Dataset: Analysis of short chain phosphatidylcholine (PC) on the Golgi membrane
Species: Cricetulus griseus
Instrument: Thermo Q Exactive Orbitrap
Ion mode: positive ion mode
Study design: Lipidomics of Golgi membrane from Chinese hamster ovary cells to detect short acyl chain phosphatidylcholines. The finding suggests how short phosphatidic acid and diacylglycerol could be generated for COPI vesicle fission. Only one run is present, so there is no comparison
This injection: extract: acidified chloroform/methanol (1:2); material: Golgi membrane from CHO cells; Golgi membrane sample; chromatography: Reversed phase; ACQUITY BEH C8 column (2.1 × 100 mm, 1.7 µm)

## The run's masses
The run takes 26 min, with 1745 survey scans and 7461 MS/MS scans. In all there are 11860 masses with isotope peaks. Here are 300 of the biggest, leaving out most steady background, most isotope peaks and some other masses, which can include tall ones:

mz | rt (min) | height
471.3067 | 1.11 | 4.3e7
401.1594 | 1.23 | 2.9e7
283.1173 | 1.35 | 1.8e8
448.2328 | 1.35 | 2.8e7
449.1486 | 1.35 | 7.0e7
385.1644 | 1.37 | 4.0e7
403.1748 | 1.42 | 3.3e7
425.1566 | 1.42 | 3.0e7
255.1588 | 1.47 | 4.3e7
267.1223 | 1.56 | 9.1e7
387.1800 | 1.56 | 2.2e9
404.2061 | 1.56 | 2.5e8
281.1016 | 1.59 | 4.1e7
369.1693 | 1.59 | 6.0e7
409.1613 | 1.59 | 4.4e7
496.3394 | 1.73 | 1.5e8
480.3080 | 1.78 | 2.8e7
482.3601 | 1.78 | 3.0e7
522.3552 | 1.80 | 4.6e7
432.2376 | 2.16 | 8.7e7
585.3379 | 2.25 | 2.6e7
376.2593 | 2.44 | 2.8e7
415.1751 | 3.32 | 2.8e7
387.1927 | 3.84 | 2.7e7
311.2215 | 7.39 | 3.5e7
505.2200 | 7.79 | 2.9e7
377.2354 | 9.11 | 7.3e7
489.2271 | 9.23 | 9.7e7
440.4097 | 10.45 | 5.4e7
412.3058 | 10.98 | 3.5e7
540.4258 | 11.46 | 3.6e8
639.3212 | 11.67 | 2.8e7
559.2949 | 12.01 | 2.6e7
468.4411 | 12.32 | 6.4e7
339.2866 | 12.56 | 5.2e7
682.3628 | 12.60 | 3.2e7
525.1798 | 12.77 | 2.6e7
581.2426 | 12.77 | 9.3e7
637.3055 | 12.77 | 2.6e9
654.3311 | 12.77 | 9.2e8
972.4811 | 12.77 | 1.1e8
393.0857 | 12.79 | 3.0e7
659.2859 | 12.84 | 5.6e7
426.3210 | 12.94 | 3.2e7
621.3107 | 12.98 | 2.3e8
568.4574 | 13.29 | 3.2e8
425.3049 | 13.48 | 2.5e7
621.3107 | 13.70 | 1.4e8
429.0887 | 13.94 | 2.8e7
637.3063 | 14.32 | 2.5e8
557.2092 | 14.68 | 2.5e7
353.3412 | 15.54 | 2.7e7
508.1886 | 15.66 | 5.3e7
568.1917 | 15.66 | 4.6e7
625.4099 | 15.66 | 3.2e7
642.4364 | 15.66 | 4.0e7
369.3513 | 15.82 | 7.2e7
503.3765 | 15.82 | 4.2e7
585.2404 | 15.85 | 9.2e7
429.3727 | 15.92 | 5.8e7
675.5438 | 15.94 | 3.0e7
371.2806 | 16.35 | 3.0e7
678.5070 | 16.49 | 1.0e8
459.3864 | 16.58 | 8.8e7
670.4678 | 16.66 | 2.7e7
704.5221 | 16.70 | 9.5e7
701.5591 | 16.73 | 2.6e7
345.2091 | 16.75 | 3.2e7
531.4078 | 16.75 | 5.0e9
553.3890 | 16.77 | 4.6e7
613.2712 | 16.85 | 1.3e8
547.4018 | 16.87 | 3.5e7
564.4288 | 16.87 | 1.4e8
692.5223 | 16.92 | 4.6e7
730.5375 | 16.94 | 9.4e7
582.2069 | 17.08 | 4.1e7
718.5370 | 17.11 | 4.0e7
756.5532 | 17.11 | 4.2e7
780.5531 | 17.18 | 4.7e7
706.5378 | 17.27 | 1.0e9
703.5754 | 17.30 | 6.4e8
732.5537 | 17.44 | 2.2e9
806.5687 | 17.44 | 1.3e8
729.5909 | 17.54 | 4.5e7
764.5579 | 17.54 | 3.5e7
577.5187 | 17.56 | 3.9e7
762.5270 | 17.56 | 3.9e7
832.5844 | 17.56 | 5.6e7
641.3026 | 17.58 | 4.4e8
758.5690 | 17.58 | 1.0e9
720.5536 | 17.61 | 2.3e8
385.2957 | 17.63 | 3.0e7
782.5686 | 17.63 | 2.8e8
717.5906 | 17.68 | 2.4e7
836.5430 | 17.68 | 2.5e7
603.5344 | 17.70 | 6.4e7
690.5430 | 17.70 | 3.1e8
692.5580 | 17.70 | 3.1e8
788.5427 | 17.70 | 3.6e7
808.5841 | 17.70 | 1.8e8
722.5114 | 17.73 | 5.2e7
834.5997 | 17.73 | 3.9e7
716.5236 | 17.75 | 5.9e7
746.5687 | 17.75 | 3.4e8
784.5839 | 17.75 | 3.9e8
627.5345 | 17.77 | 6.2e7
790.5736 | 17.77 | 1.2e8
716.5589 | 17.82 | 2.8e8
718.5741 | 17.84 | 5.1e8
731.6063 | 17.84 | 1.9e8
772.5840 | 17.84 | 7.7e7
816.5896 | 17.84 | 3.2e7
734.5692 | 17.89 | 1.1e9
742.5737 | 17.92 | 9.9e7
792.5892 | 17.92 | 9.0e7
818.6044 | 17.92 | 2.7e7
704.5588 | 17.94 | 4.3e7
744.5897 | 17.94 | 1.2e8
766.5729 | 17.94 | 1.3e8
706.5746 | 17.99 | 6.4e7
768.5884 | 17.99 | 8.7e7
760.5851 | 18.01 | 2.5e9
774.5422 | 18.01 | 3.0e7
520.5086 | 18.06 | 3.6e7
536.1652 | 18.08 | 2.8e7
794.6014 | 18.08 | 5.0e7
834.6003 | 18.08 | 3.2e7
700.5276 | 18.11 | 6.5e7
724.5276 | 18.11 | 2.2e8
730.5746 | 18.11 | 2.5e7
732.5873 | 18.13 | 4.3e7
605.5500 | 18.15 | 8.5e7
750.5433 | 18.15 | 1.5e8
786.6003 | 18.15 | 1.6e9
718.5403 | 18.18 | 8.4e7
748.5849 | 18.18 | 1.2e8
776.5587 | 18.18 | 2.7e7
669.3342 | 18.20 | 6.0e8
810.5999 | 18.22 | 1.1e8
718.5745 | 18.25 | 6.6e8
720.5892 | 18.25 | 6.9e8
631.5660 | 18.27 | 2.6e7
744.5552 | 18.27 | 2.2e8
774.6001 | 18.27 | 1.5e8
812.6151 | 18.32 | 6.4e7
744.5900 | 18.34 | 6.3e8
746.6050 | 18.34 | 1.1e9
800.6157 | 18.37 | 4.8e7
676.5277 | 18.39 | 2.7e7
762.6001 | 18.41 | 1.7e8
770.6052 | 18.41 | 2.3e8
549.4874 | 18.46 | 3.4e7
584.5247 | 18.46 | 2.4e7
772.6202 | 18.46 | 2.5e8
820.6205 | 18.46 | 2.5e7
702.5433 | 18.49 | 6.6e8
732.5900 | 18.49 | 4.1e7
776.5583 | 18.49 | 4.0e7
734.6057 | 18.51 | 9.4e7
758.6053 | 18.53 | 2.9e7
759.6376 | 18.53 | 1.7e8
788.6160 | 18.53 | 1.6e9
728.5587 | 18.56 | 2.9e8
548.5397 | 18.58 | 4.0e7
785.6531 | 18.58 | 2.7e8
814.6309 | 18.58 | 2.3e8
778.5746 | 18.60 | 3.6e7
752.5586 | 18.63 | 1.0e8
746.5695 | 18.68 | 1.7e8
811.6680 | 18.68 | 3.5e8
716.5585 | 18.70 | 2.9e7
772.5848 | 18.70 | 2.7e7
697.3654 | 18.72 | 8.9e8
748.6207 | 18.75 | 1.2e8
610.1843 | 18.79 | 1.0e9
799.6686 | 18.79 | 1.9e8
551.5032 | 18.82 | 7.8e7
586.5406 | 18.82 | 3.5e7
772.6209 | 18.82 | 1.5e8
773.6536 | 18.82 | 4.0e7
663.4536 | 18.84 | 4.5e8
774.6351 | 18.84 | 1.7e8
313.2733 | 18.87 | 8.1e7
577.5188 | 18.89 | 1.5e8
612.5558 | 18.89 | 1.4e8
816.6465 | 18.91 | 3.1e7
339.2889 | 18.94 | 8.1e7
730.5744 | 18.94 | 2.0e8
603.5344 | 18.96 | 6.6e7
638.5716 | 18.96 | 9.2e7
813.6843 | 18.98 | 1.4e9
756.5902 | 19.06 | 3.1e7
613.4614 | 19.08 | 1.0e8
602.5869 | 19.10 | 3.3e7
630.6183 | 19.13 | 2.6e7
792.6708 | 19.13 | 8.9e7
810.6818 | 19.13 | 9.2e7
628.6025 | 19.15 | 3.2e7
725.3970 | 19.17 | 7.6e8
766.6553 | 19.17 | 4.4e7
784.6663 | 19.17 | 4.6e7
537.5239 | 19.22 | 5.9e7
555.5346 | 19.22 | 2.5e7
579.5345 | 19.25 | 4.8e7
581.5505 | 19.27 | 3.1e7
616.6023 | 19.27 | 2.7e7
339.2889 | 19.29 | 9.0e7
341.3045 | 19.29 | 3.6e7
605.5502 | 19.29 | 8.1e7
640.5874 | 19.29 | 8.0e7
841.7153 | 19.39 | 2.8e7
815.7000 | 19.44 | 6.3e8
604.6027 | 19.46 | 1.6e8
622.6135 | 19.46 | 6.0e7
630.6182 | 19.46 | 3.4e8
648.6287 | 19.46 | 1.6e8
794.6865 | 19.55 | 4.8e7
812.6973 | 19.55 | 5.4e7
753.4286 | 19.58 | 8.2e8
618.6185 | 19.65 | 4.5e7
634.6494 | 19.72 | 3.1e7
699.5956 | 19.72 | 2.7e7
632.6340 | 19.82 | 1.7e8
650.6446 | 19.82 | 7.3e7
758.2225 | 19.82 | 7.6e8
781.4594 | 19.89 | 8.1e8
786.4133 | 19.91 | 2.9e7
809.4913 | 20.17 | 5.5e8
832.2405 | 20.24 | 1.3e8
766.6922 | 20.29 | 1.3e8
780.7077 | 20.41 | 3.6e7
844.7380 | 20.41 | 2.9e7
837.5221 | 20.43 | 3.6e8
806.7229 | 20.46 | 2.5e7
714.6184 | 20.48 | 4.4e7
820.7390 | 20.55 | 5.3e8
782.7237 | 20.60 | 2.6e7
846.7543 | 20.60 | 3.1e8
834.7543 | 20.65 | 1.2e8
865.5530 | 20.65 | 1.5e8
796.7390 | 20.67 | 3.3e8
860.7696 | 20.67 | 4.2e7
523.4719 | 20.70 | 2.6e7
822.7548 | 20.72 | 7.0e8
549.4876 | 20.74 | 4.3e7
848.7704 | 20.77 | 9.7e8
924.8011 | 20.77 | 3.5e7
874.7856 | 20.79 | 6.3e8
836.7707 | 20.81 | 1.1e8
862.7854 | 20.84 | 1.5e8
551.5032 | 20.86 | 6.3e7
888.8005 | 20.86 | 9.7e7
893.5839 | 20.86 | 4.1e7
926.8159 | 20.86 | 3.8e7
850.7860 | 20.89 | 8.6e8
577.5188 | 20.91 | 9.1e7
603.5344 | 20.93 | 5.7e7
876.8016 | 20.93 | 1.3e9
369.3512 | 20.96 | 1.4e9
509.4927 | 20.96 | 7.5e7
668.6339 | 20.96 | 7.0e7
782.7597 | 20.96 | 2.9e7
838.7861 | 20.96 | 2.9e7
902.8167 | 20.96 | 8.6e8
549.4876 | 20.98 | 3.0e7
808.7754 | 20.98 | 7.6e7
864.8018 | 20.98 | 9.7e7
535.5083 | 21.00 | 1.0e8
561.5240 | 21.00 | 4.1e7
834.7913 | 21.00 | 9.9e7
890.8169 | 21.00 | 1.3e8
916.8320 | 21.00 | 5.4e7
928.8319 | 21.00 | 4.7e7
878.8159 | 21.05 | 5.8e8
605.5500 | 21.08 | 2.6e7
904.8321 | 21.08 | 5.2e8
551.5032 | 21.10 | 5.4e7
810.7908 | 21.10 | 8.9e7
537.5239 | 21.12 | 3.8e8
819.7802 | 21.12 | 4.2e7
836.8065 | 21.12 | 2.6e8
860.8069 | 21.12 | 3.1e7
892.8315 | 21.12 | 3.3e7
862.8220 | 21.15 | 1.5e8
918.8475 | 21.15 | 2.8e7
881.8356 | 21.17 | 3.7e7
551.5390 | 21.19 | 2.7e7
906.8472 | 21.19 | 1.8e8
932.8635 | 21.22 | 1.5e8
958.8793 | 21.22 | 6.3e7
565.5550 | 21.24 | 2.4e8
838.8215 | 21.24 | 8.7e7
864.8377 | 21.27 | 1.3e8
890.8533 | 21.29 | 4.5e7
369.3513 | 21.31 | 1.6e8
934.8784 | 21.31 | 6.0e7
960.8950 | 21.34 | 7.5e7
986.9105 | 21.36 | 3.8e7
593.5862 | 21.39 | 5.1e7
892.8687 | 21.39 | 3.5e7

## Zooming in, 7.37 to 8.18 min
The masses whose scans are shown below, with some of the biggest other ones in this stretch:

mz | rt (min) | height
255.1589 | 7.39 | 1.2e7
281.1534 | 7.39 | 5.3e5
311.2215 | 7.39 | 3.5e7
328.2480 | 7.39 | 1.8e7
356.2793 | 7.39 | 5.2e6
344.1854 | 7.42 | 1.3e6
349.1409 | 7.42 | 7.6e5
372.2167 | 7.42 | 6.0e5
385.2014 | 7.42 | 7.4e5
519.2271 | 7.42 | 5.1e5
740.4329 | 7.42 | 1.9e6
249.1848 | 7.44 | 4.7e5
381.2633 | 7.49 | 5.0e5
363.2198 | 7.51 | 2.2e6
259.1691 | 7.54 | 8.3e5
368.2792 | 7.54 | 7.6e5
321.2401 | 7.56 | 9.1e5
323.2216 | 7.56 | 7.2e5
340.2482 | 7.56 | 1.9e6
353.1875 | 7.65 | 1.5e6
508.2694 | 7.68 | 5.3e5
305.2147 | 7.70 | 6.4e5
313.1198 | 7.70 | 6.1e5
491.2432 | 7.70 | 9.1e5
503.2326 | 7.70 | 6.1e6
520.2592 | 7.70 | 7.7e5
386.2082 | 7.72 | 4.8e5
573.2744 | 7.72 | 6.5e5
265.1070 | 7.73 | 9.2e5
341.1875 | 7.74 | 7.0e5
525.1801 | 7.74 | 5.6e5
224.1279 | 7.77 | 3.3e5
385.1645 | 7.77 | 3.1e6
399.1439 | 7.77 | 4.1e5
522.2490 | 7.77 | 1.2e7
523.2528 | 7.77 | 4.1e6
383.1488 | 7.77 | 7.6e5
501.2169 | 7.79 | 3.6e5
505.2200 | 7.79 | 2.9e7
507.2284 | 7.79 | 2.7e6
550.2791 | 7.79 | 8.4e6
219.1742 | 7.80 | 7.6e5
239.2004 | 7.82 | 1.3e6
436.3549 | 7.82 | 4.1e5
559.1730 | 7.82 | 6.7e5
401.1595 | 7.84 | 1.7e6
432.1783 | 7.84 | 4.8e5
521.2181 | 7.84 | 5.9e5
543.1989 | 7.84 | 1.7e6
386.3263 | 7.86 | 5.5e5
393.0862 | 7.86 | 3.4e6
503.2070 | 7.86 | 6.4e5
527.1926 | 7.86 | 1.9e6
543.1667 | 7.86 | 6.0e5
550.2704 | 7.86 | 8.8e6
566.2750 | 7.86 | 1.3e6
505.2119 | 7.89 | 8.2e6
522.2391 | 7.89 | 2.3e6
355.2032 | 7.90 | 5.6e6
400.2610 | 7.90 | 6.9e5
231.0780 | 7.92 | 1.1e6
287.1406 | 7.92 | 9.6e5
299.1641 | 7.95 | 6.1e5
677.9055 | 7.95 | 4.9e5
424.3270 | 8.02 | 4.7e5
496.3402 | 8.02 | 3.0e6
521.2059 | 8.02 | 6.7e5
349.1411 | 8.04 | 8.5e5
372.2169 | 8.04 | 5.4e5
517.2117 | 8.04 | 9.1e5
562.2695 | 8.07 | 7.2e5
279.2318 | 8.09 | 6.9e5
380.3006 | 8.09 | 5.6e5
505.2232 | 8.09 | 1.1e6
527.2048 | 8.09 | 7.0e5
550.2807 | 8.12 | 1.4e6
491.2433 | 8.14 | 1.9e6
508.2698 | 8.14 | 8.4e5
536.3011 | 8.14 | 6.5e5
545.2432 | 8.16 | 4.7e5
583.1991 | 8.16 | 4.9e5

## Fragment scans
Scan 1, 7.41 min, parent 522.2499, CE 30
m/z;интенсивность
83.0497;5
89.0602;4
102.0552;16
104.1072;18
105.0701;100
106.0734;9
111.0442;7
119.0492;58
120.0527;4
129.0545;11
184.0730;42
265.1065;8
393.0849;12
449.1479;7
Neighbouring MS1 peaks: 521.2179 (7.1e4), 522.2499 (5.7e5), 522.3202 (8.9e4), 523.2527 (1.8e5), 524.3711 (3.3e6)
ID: Low-mass fragments fit 129.0545 C6H9O3+, 111.0442 C6H7O2+, 105.0701 C8H9+, 104.1072 C5H14NO+, 102.0552 C4H8NO2+. Formula candidates: C30H36NO7+, score 0.12.

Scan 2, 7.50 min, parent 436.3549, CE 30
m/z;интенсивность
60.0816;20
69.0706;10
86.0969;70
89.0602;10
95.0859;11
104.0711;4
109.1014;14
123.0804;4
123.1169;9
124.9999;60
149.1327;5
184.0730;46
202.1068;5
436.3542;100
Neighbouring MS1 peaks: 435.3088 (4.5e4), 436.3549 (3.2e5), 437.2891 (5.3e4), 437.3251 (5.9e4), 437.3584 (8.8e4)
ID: C23H51NO4P+; most likely C23H50NO4P as [M+H]+. No structure assigned. (p = 0.86). Likely class: Organonitrogen compounds.
Structure candidates for C23H50NO4P [M+H]+, most likely first:
0.48 2-[hydroxy(octadecoxy)phosphoryl]oxyethyl-trimethylazanium, CCCCCCCCCCCCCCCCCCOP(=O)([O-])OCC[N+](C)(C)C
0.52 none of these
Peaks:
436.3542 = C23H51NO4P+ (precursor)
184.0730 = C5H15NO4P+
149.1327 = C11H17+
124.9999 = C2H6O4P+
123.0804 = C8H11O+
109.1014 = C8H13+
95.0859 = C7H11+
86.0969 = C5H12N+
69.0706 = C5H9+
60.0816 = C3H10N+

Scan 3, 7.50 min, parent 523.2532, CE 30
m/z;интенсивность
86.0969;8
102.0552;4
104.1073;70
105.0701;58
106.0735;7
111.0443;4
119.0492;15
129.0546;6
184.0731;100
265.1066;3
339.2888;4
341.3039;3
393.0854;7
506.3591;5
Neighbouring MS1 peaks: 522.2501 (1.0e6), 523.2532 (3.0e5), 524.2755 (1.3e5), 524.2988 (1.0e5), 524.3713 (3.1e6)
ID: Low-mass fragments fit 129.0546 C6H9O3+, 105.0701 C8H9+, 104.1073 C5H14NO+, 86.0969 C5H12N+.

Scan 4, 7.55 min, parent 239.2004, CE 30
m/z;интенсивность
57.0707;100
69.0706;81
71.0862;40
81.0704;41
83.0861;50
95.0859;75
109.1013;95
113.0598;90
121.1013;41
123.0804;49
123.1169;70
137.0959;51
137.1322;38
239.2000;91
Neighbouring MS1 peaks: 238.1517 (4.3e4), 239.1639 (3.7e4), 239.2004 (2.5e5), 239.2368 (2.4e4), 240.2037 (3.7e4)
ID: Composition C15H27O2+; not identified further. (p = 1.00).
Peaks:
239.2000 = C15H27O2+ (precursor)
137.1322 = C10H17+
137.0959 = C9H13O+
123.0804 = C8H11O+
121.1013 = C9H13+
113.0598 = C6H9O2+
109.1013 = C8H13+
95.0859 = C7H11+
83.0861 = C6H11+
81.0704 = C6H9+
71.0862 = C5H11+
69.0706 = C5H9+
57.0707 = C4H9+

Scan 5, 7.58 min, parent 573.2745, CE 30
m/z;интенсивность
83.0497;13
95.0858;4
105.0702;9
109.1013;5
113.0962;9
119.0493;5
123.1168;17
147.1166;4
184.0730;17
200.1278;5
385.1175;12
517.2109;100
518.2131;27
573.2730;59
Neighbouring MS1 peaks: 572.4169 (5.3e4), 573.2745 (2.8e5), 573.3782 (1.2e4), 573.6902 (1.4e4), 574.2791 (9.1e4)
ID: Low-mass fragments fit 113.0962 C7H13O+, 105.0702 C8H9+, 83.0497 C5H7O+.

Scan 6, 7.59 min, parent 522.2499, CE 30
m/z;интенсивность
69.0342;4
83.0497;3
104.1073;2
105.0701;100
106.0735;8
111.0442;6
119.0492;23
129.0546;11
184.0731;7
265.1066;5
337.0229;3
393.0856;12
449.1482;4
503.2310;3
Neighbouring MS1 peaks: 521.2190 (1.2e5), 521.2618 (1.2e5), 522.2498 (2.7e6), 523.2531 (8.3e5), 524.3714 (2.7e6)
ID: Low-mass fragments fit 129.0546 C6H9O3+, 111.0442 C6H7O2+, 105.0701 C8H9+.

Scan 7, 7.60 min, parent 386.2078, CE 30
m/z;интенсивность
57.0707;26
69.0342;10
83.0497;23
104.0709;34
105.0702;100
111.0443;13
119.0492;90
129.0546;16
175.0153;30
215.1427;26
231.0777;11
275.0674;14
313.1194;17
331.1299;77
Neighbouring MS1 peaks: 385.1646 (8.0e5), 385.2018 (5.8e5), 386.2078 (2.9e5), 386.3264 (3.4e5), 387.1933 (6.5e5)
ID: Low-mass fragments fit 129.0546 C6H9O3+, 111.0443 C6H7O2+, 105.0702 C8H9+, 104.0709 C4H10NO2+, 83.0497 C5H7O+, 69.0342 C4H5O+. The spectrum may be mixed.

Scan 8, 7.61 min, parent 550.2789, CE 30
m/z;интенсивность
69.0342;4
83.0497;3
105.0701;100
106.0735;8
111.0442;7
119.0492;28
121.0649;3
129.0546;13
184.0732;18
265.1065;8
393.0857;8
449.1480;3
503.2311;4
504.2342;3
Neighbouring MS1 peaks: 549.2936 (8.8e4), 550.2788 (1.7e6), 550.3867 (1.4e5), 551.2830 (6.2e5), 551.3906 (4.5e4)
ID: Low-mass fragments fit 129.0546 C6H9O3+, 111.0442 C6H7O2+, 105.0701 C8H9+.

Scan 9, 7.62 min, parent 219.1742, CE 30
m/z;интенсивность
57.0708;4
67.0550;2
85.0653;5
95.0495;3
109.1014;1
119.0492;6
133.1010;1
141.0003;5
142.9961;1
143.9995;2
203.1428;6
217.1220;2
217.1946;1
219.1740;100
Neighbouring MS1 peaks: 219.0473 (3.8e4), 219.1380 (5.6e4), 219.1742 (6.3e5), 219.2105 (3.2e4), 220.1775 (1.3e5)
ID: Composition C15H23O+; not identified further. (p = 1.00).
Peaks:
219.1740 = C15H23O+ (precursor)
203.1428 = C14H19O+
133.1010 = C10H13+
119.0492 = C8H7O+
109.1014 = C8H13+
95.0495 = C6H7O+
85.0653 = C5H9O+
67.0550 = C5H7+
57.0708 = C4H9+

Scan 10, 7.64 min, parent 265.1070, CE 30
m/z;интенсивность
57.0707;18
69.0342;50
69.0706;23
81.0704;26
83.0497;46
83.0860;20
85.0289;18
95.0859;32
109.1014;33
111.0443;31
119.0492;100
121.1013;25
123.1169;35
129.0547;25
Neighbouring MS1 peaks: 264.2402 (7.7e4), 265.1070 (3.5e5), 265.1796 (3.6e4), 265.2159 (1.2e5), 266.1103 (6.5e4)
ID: Ion formula probably C14H17O5+. (p = 0.81).
Peaks:
129.0547 = C6H9O3+
121.1013 = C9H13+
119.0492 = C8H7O+
111.0443 = C6H7O2+
109.1014 = C8H13+
95.0859 = C7H11+
85.0289 = C4H5O2+
83.0860 = C6H11+
83.0497 = C5H7O+
81.0704 = C6H9+
69.0706 = C5H9+
69.0342 = C4H5O+
57.0707 = C4H9+

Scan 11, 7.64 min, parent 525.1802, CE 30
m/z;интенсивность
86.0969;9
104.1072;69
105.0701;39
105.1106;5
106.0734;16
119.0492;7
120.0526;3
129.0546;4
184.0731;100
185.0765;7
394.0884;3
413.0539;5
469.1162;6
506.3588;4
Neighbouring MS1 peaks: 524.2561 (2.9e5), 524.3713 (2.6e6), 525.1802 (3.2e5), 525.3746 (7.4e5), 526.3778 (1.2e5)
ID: Low-mass fragments fit 105.0701 C8H9+, 104.1072 C5H14NO+, 86.0969 C5H12N+. Formula candidates: C26H29N4O6S+, score 0.25. The spectrum may be mixed.

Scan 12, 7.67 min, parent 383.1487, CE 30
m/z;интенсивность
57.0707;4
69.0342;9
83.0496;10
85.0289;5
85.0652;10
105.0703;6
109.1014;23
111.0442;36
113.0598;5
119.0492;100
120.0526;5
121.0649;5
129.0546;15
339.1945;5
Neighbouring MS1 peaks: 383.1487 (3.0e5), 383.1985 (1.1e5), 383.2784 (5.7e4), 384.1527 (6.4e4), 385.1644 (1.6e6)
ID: C22H23O6+; most likely C22H22O6 as [M+H]+. No structure assigned. (p = 0.86).
Structure candidates, most likely first:
0.23 Cc1ccc(C(=O)OC2COC3C(OC(=O)c4ccc(C)cc4)COC23)cc1 as [M+H]+
0.04 Cc1ccc(C(=O)OC2OC3COC(c4ccc(C)cc4)OC3C(O)C2O)cc1 as [M+H-H2O]+
0.04 Cc1ccccc1C(=O)OC1COC2C(OC(=O)c3ccccc3C)COC12 as [M+H]+
0.03 Cc1ccc(C(=O)OC2COC3C2OC2OC(c4ccc(C)cc4)OC23)cc1 as [M+H]+ (in silico)
0.66 none of these
Peaks:
129.0546 = C6H9O3+
121.0649 = C8H9O+
119.0492 = C8H7O+
113.0598 = C6H9O2+
111.0442 = C6H7O2+
109.1014 = C8H13+
105.0703 = C8H9+
85.0652 = C5H9O+
85.0289 = C4H5O2+
83.0496 = C5H7O+
69.0342 = C4H5O+

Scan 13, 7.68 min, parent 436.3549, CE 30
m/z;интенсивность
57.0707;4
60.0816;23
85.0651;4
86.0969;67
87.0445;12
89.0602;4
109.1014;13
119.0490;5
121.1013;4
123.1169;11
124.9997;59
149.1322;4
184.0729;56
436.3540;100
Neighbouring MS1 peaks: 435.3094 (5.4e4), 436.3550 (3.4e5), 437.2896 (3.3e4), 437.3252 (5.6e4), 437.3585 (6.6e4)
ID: C23H51NO4P+; most likely C23H50NO4P as [M+H]+. No structure assigned. (p = 0.86). Likely class: Organonitrogen compounds.
Structure candidates for C23H50NO4P [M+H]+, most likely first:
0.48 2-[hydroxy(octadecoxy)phosphoryl]oxyethyl-trimethylazanium, CCCCCCCCCCCCCCCCCCOP(=O)([O-])OCC[N+](C)(C)C
0.52 none of these
Peaks:
436.3540 = C23H51NO4P+ (precursor)
184.0729 = C5H15NO4P+
149.1322 = C11H17+
124.9997 = C2H6O4P+
121.1013 = C9H13+
119.0490 = C8H7O+
109.1014 = C8H13+
86.0969 = C5H12N+
85.0651 = C5H9O+
60.0816 = C3H10N+
57.0707 = C4H9+

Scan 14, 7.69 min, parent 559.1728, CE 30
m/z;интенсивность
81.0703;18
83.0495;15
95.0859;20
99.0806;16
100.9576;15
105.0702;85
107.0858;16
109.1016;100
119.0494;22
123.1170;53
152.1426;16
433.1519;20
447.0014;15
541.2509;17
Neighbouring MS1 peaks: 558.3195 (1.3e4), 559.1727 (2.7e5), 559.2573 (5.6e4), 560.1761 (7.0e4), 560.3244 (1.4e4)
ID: Low-mass fragments fit 109.1016 C8H13+, 107.0858 C8H11+, 105.0702 C8H9+, 99.0806 C6H11O+, 95.0859 C7H11+, 83.0495 C5H7O+, 81.0703 C6H9+. Formula candidates: C33H28NaO7+, score 0.31.

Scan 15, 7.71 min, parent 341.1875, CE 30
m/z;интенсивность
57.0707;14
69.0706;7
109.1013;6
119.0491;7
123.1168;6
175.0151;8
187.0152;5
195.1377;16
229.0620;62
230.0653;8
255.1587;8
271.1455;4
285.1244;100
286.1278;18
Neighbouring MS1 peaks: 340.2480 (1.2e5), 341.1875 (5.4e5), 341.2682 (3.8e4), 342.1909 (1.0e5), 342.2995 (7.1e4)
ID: Low-mass fragments fit 109.1013 C8H13+, 69.0706 C5H9+.

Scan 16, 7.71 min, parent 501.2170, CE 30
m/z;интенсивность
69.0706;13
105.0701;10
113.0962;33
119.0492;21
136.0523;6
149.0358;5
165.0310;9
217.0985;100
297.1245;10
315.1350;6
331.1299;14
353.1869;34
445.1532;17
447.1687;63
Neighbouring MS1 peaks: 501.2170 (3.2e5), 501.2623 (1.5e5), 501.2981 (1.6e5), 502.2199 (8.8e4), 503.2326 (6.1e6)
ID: Low-mass fragments fit 113.0962 C7H13O+, 105.0701 C8H9+, 69.0706 C5H9+. The spectrum may be mixed.

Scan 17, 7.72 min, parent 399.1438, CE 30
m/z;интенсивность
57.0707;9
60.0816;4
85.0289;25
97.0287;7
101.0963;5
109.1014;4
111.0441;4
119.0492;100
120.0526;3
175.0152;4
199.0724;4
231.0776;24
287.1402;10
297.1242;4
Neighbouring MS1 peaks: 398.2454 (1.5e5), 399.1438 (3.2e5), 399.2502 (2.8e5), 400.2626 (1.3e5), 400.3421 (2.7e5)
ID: Low-mass fragments fit 101.0963 C6H13O+, 97.0287 C5H5O2+, 85.0289 C4H5O2+. The spectrum may be mixed.

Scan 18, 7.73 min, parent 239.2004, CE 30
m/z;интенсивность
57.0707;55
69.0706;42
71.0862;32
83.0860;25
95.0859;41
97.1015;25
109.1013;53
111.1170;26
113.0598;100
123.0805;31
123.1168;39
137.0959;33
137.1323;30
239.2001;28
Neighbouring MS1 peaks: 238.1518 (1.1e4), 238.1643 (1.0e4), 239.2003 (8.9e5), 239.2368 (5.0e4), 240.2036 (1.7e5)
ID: Composition C15H27O2+; not identified further. (p = 1.00).
Peaks:
239.2001 = C15H27O2+ (precursor)
137.1323 = C10H17+
137.0959 = C9H13O+
123.0805 = C8H11O+
113.0598 = C6H9O2+
111.1170 = C8H15+
109.1013 = C8H13+
97.1015 = C7H13+
95.0859 = C7H11+
83.0860 = C6H11+
71.0862 = C5H11+
69.0706 = C5H9+
57.0707 = C4H9+

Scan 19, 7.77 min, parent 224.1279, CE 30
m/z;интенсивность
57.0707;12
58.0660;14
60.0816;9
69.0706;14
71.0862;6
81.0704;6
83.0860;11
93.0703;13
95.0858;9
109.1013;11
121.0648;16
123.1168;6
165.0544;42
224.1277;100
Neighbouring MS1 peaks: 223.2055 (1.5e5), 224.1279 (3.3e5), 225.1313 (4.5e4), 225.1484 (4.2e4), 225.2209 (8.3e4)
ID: Ion formula probably C12H18NO3+. (p = 0.88).
Peaks:
224.1277 = C12H18NO3+ (precursor)
165.0544 = C9H9O3+
121.0648 = C8H9O+
109.1013 = C8H13+
95.0858 = C7H11+
93.0703 = C7H9+
83.0860 = C6H11+
81.0704 = C6H9+
71.0862 = C5H11+
69.0706 = C5H9+
60.0816 = C3H10N+
58.0660 = C3H8N+
57.0707 = C4H9+

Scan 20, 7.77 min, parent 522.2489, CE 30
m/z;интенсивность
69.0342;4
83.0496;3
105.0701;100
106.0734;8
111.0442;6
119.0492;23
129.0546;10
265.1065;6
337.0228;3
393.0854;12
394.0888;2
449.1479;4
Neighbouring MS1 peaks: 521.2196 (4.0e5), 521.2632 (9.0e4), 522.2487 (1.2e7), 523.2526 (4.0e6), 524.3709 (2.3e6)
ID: Low-mass fragments fit 129.0546 C6H9O3+, 111.0442 C6H7O2+, 105.0701 C8H9+.

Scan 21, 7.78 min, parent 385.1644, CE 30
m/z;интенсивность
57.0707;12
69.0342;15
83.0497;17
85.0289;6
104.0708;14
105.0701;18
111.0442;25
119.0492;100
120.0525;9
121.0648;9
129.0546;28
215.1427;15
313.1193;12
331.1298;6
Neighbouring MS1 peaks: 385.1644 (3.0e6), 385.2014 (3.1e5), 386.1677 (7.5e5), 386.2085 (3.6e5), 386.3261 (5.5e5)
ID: C22H25O6+; most likely C22H24O6 as [M+H]+. No structure assigned. This scan alone may not settle the call. (p = 0.87).
Peaks:
215.1427 = C15H19O+
129.0546 = C6H9O3+
121.0648 = C8H9O+
119.0492 = C8H7O+
111.0442 = C6H7O2+
105.0701 = C8H9+
85.0289 = C4H5O2+
83.0497 = C5H7O+
69.0342 = C4H5O+
57.0707 = C4H9+

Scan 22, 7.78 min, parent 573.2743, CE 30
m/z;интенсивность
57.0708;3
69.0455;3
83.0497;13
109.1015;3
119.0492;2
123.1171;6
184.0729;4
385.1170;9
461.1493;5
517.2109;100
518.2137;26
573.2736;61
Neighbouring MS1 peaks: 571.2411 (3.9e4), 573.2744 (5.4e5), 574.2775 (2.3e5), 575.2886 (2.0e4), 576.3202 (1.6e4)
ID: Formula only (level 4): C27H34F2N8O4, [M+H]+.
Peaks:
573.2736 = C27H35F2N8O4+ (precursor)
517.2109 = C23H27F2N8O4+
461.1493 = C19H19F2N8O4+
385.1170 = C16H14FN8O3+
83.0497 = C5H7O+

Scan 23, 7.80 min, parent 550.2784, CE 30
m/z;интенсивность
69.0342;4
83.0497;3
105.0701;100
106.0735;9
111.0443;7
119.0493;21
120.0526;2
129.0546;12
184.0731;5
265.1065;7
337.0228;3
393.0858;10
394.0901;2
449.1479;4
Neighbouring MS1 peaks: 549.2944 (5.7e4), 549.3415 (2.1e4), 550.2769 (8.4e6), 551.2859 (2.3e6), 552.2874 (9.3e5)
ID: Low-mass fragments fit 129.0546 C6H9O3+, 111.0443 C6H7O2+, 105.0701 C8H9+. Formula candidates: C32H40NO7+, score 0.12.

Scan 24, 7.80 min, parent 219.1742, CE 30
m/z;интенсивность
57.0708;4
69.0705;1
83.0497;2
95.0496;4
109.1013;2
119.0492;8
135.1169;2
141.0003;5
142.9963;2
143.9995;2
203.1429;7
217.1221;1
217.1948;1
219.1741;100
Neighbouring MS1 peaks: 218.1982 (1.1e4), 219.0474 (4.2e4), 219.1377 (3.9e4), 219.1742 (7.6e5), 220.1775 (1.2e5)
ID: Composition C15H23O+; not identified further. (p = 1.00).
Peaks:
219.1741 = C15H23O+ (precursor)
203.1429 = C14H19O+
135.1169 = C10H15+
119.0492 = C8H7O+
109.1013 = C8H13+
95.0496 = C6H7O+
83.0497 = C5H7O+
69.0705 = C5H9+
57.0708 = C4H9+

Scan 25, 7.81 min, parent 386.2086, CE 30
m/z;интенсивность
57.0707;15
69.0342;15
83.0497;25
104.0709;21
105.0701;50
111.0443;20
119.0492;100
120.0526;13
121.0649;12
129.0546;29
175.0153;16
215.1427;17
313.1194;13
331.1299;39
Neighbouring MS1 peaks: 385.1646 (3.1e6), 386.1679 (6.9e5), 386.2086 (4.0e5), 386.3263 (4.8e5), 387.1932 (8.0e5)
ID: Low-mass fragments fit 129.0546 C6H9O3+, 121.0649 C8H9O+, 111.0443 C6H7O2+, 105.0701 C8H9+, 104.0709 C4H10NO2+, 83.0497 C5H7O+, 69.0342 C4H5O+. The spectrum may be mixed.

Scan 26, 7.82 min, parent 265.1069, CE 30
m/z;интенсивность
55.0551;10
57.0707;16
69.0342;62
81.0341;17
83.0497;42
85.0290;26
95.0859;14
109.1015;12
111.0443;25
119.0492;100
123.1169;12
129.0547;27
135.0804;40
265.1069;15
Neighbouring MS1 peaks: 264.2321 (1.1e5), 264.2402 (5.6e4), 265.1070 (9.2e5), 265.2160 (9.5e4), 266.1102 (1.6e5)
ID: Composition C14H17O5+; not identified further. (p = 1.00).
Peaks:
265.1069 = C14H17O5+ (precursor)
135.0804 = C9H11O+
129.0547 = C6H9O3+
119.0492 = C8H7O+
111.0443 = C6H7O2+
109.1015 = C8H13+
95.0859 = C7H11+
85.0290 = C4H5O2+
83.0497 = C5H7O+
81.0341 = C5H5O+
69.0342 = C4H5O+
57.0707 = C4H9+
55.0551 = C4H7+

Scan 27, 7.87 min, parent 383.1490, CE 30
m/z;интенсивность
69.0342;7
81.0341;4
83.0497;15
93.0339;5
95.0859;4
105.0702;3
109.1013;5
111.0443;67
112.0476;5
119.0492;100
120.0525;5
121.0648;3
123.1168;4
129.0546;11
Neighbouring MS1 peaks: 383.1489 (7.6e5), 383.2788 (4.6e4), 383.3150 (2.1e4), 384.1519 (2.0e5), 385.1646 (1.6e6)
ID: Composition C22H23O6+; not identified further. (p = 0.98).
Peaks:
129.0546 = C6H9O3+
119.0492 = C8H7O+
111.0443 = C6H7O2+
109.1013 = C8H13+
93.0339 = C6H5O+
83.0497 = C5H7O+
81.0341 = C5H5O+
69.0342 = C4H5O+

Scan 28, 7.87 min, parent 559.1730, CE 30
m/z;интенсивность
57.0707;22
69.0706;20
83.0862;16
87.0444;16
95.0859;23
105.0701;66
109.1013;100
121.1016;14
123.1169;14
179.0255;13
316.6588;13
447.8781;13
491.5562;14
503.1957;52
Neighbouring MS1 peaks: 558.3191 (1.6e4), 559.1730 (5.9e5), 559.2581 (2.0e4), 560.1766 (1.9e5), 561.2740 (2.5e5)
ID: Low-mass fragments fit 121.1016 C9H13+, 109.1013 C8H13+, 105.0701 C8H9+, 95.0859 C7H11+, 87.0444 C4H7O2+, 83.0862 C6H11+, 69.0706 C5H9+.

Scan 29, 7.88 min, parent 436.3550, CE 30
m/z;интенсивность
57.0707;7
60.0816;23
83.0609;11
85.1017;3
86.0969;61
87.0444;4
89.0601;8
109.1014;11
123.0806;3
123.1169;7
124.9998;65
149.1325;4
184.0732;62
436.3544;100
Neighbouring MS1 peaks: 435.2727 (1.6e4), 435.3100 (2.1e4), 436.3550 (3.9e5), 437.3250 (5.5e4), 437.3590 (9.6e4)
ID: C23H51NO4P+; most likely C23H50NO4P as [M+H]+. No structure assigned. (p = 0.86). Likely class: Organonitrogen compounds.
Structure candidates for C23H50NO4P [M+H]+, most likely first:
0.48 2-[hydroxy(octadecoxy)phosphoryl]oxyethyl-trimethylazanium, CCCCCCCCCCCCCCCCCCOP(=O)([O-])OCC[N+](C)(C)C
0.52 none of these
Peaks:
436.3544 = C23H51NO4P+ (precursor)
184.0732 = C5H15NO4P+
149.1325 = C11H17+
124.9998 = C2H6O4P+
123.0806 = C8H11O+
109.1014 = C8H13+
86.0969 = C5H12N+
85.1017 = C6H13+
60.0816 = C3H10N+
57.0707 = C4H9+

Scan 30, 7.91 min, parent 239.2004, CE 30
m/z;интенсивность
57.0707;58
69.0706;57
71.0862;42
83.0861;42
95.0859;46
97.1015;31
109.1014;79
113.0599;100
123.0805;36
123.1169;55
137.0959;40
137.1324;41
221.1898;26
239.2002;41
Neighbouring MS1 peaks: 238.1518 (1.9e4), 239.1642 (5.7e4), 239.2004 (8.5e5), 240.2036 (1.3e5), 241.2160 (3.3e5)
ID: Composition C15H27O2+; not identified further. (p = 1.00).
Peaks:
239.2002 = C15H27O2+ (precursor)
221.1898 = C15H25O+
137.1324 = C10H17+
137.0959 = C9H13O+
123.0805 = C8H11O+
113.0599 = C6H9O2+
109.1014 = C8H13+
97.1015 = C7H13+
95.0859 = C7H11+
83.0861 = C6H11+
71.0862 = C5H11+
69.0706 = C5H9+
57.0707 = C4H9+

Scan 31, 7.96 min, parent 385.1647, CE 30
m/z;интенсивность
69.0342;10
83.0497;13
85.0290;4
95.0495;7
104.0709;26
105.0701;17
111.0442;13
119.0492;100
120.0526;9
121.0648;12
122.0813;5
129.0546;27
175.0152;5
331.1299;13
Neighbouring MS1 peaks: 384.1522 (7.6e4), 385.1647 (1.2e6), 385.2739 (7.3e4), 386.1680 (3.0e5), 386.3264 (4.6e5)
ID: C22H25O6+; most likely C22H24O6 as [M+H]+. No structure assigned. (p = 0.92).
Peaks:
129.0546 = C6H9O3+
121.0648 = C8H9O+
119.0492 = C8H7O+
111.0442 = C6H7O2+
105.0701 = C8H9+
95.0495 = C6H7O+
83.0497 = C5H7O+
69.0342 = C4H5O+

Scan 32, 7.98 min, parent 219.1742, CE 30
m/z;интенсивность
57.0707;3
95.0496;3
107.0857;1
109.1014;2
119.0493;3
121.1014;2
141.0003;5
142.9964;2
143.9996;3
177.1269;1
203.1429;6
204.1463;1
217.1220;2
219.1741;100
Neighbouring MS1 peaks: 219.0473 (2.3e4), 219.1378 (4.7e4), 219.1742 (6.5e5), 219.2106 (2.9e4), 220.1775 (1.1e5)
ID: C15H23O+; most likely C15H22O as [M+H]+. No structure assigned. (p = 0.92).
Structure candidates for C15H22O [M+H]+, most likely first:
0.07 3,5-Di-tert-butylbenzaldehyde, CC(C)(C)c1cc(C=O)cc(C(C)(C)C)c1
0.04 beta-Sinensal, C=CC(=C)CCC=C(C)CCC=C(C)C=O
0.89 none of these
Peaks:
219.1741 = C15H23O+ (precursor)
203.1429 = C14H19O+
177.1269 = C12H17O+
121.1014 = C9H13+
119.0493 = C8H7O+
109.1014 = C8H13+
107.0857 = C8H11+
95.0496 = C6H7O+
57.0707 = C4H9+

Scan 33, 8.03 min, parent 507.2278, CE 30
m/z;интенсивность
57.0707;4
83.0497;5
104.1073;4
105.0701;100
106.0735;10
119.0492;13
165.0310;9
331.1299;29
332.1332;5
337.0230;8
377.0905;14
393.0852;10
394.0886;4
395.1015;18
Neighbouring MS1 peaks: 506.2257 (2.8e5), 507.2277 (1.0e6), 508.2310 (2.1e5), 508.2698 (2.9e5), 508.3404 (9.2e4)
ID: Low-mass fragments fit 105.0701 C8H9+, 83.0497 C5H7O+.

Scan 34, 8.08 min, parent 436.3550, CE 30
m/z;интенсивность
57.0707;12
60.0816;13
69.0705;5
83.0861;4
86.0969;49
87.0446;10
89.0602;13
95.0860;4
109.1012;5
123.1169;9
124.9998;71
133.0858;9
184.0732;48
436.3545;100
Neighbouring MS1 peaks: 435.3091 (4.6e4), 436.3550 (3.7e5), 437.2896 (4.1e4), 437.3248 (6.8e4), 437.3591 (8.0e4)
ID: C23H51NO4P+; most likely C23H50NO4P as [M+H]+. No structure assigned. (p = 0.86). Likely class: Organonitrogen compounds.
Structure candidates for C23H50NO4P [M+H]+, most likely first:
0.48 2-[hydroxy(octadecoxy)phosphoryl]oxyethyl-trimethylazanium, CCCCCCCCCCCCCCCCCCOP(=O)([O-])OCC[N+](C)(C)C
0.52 none of these
Peaks:
436.3545 = C23H51NO4P+ (precursor)
184.0732 = C5H15NO4P+
124.9998 = C2H6O4P+
109.1012 = C8H13+
95.0860 = C7H11+
86.0969 = C5H12N+
83.0861 = C6H11+
69.0705 = C5H9+
60.0816 = C3H10N+
57.0707 = C4H9+

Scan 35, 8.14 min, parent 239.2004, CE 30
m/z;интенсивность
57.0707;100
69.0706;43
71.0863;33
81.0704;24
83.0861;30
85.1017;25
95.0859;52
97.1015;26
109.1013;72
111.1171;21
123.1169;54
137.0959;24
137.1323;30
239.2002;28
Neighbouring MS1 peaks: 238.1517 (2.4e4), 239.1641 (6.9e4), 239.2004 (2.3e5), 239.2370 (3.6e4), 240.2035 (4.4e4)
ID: Composition C15H27O2+; not identified further. (p = 1.00).
Peaks:
239.2002 = C15H27O2+ (precursor)
137.1323 = C10H17+
137.0959 = C9H13O+
111.1171 = C8H15+
109.1013 = C8H13+
97.1015 = C7H13+
95.0859 = C7H11+
85.1017 = C6H13+
83.0861 = C6H11+
81.0704 = C6H9+
71.0863 = C5H11+
69.0706 = C5H9+
57.0707 = C4H9+

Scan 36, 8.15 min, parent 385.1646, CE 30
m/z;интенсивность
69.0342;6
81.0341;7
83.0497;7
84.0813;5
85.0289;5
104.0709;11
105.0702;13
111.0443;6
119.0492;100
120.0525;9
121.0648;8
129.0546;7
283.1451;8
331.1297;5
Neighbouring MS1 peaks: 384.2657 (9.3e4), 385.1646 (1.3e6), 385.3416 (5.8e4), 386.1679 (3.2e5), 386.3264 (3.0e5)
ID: C22H25O6+; most likely C22H24O6 as [M+H]+. No structure assigned. (p = 0.92).
Peaks:
129.0546 = C6H9O3+
121.0648 = C8H9O+
119.0492 = C8H7O+
111.0443 = C6H7O2+
105.0702 = C8H9+
85.0289 = C4H5O2+
83.0497 = C5H7O+
81.0341 = C5H5O+
69.0342 = C4H5O+

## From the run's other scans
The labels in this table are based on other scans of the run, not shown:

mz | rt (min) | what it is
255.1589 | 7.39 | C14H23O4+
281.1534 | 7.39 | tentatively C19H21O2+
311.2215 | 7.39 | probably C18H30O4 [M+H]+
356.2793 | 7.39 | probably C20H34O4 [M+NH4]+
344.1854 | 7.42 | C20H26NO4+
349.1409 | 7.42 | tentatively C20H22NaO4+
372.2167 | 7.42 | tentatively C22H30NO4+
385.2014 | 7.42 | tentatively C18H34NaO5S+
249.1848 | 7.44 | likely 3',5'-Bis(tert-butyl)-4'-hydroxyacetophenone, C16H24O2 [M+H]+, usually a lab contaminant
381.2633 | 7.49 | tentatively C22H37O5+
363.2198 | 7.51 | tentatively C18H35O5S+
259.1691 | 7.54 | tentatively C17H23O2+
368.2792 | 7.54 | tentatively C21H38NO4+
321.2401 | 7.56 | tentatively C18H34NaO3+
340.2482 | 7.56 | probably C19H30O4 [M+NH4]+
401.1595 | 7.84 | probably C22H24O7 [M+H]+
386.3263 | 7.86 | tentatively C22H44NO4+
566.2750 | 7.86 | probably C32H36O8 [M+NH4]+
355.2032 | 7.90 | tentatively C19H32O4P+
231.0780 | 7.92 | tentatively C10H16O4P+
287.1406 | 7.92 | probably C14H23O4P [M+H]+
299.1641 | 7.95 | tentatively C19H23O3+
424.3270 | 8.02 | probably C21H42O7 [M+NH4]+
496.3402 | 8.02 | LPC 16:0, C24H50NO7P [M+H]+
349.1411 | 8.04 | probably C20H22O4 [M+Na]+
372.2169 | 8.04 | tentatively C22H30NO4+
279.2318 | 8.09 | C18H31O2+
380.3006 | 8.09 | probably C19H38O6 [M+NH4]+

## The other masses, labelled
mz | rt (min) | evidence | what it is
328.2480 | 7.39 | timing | probably [M+NH4]+ of the molecule that gives 311.2215 (C18H30O4)
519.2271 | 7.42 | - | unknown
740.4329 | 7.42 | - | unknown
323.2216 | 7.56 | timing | probably [M+H]+ of the molecule that gives 340.2482 (C19H30O4)
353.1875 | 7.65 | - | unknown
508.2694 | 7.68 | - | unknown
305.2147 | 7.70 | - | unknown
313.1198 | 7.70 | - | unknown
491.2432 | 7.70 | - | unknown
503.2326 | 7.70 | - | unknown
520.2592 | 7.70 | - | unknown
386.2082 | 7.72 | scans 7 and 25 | unknown
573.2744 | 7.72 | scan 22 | probably C27H34F2N8O4 [M+H]+
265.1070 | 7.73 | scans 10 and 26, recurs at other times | tentatively C14H17O5+ (perhaps background, or a peak's tail)
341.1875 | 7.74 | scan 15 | unknown
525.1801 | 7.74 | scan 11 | unknown
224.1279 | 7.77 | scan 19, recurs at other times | tentatively C12H18NO3+ (perhaps background, or a peak's tail)
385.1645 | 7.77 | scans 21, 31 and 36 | probably C22H24O6 [M+H]+
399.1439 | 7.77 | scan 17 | unknown
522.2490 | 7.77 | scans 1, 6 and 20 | unknown
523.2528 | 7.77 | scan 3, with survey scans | probably an isotope peak of 522.2490
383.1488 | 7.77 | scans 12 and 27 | probably C22H22O6 [M+H]+
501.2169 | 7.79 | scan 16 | unknown
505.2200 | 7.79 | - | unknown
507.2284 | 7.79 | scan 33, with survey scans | probably an isotope peak of 505.2200
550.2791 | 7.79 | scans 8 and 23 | unknown
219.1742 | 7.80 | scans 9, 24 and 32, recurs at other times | probably C15H22O [M+H]+ (perhaps background, or a peak's tail)
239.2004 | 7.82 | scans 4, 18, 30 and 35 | C15H27O2+
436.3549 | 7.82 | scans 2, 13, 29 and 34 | probably C23H50NO4P [M+H]+
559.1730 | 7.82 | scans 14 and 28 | unknown
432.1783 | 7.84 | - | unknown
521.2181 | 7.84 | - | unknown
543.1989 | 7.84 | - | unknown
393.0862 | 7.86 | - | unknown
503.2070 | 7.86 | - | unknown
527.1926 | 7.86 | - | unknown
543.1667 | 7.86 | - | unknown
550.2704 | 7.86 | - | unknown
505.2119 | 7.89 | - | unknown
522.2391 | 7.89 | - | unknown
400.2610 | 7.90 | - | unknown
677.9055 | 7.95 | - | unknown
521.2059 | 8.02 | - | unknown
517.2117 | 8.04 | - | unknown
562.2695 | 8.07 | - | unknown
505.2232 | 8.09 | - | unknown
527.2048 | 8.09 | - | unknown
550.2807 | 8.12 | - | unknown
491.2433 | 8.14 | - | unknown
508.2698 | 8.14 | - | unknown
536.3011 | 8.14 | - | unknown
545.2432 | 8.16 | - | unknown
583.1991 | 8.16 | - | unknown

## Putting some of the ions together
- At 7.39 min, 2 masses probably come from one molecule, C18H30O4: 311.2215 [M+H]+ and 328.2480 [M+NH4]+.
- At 7.56 min, 2 masses probably come from one molecule, C19H30O4: 340.2482 [M+NH4]+ and 323.2216 [M+H]+.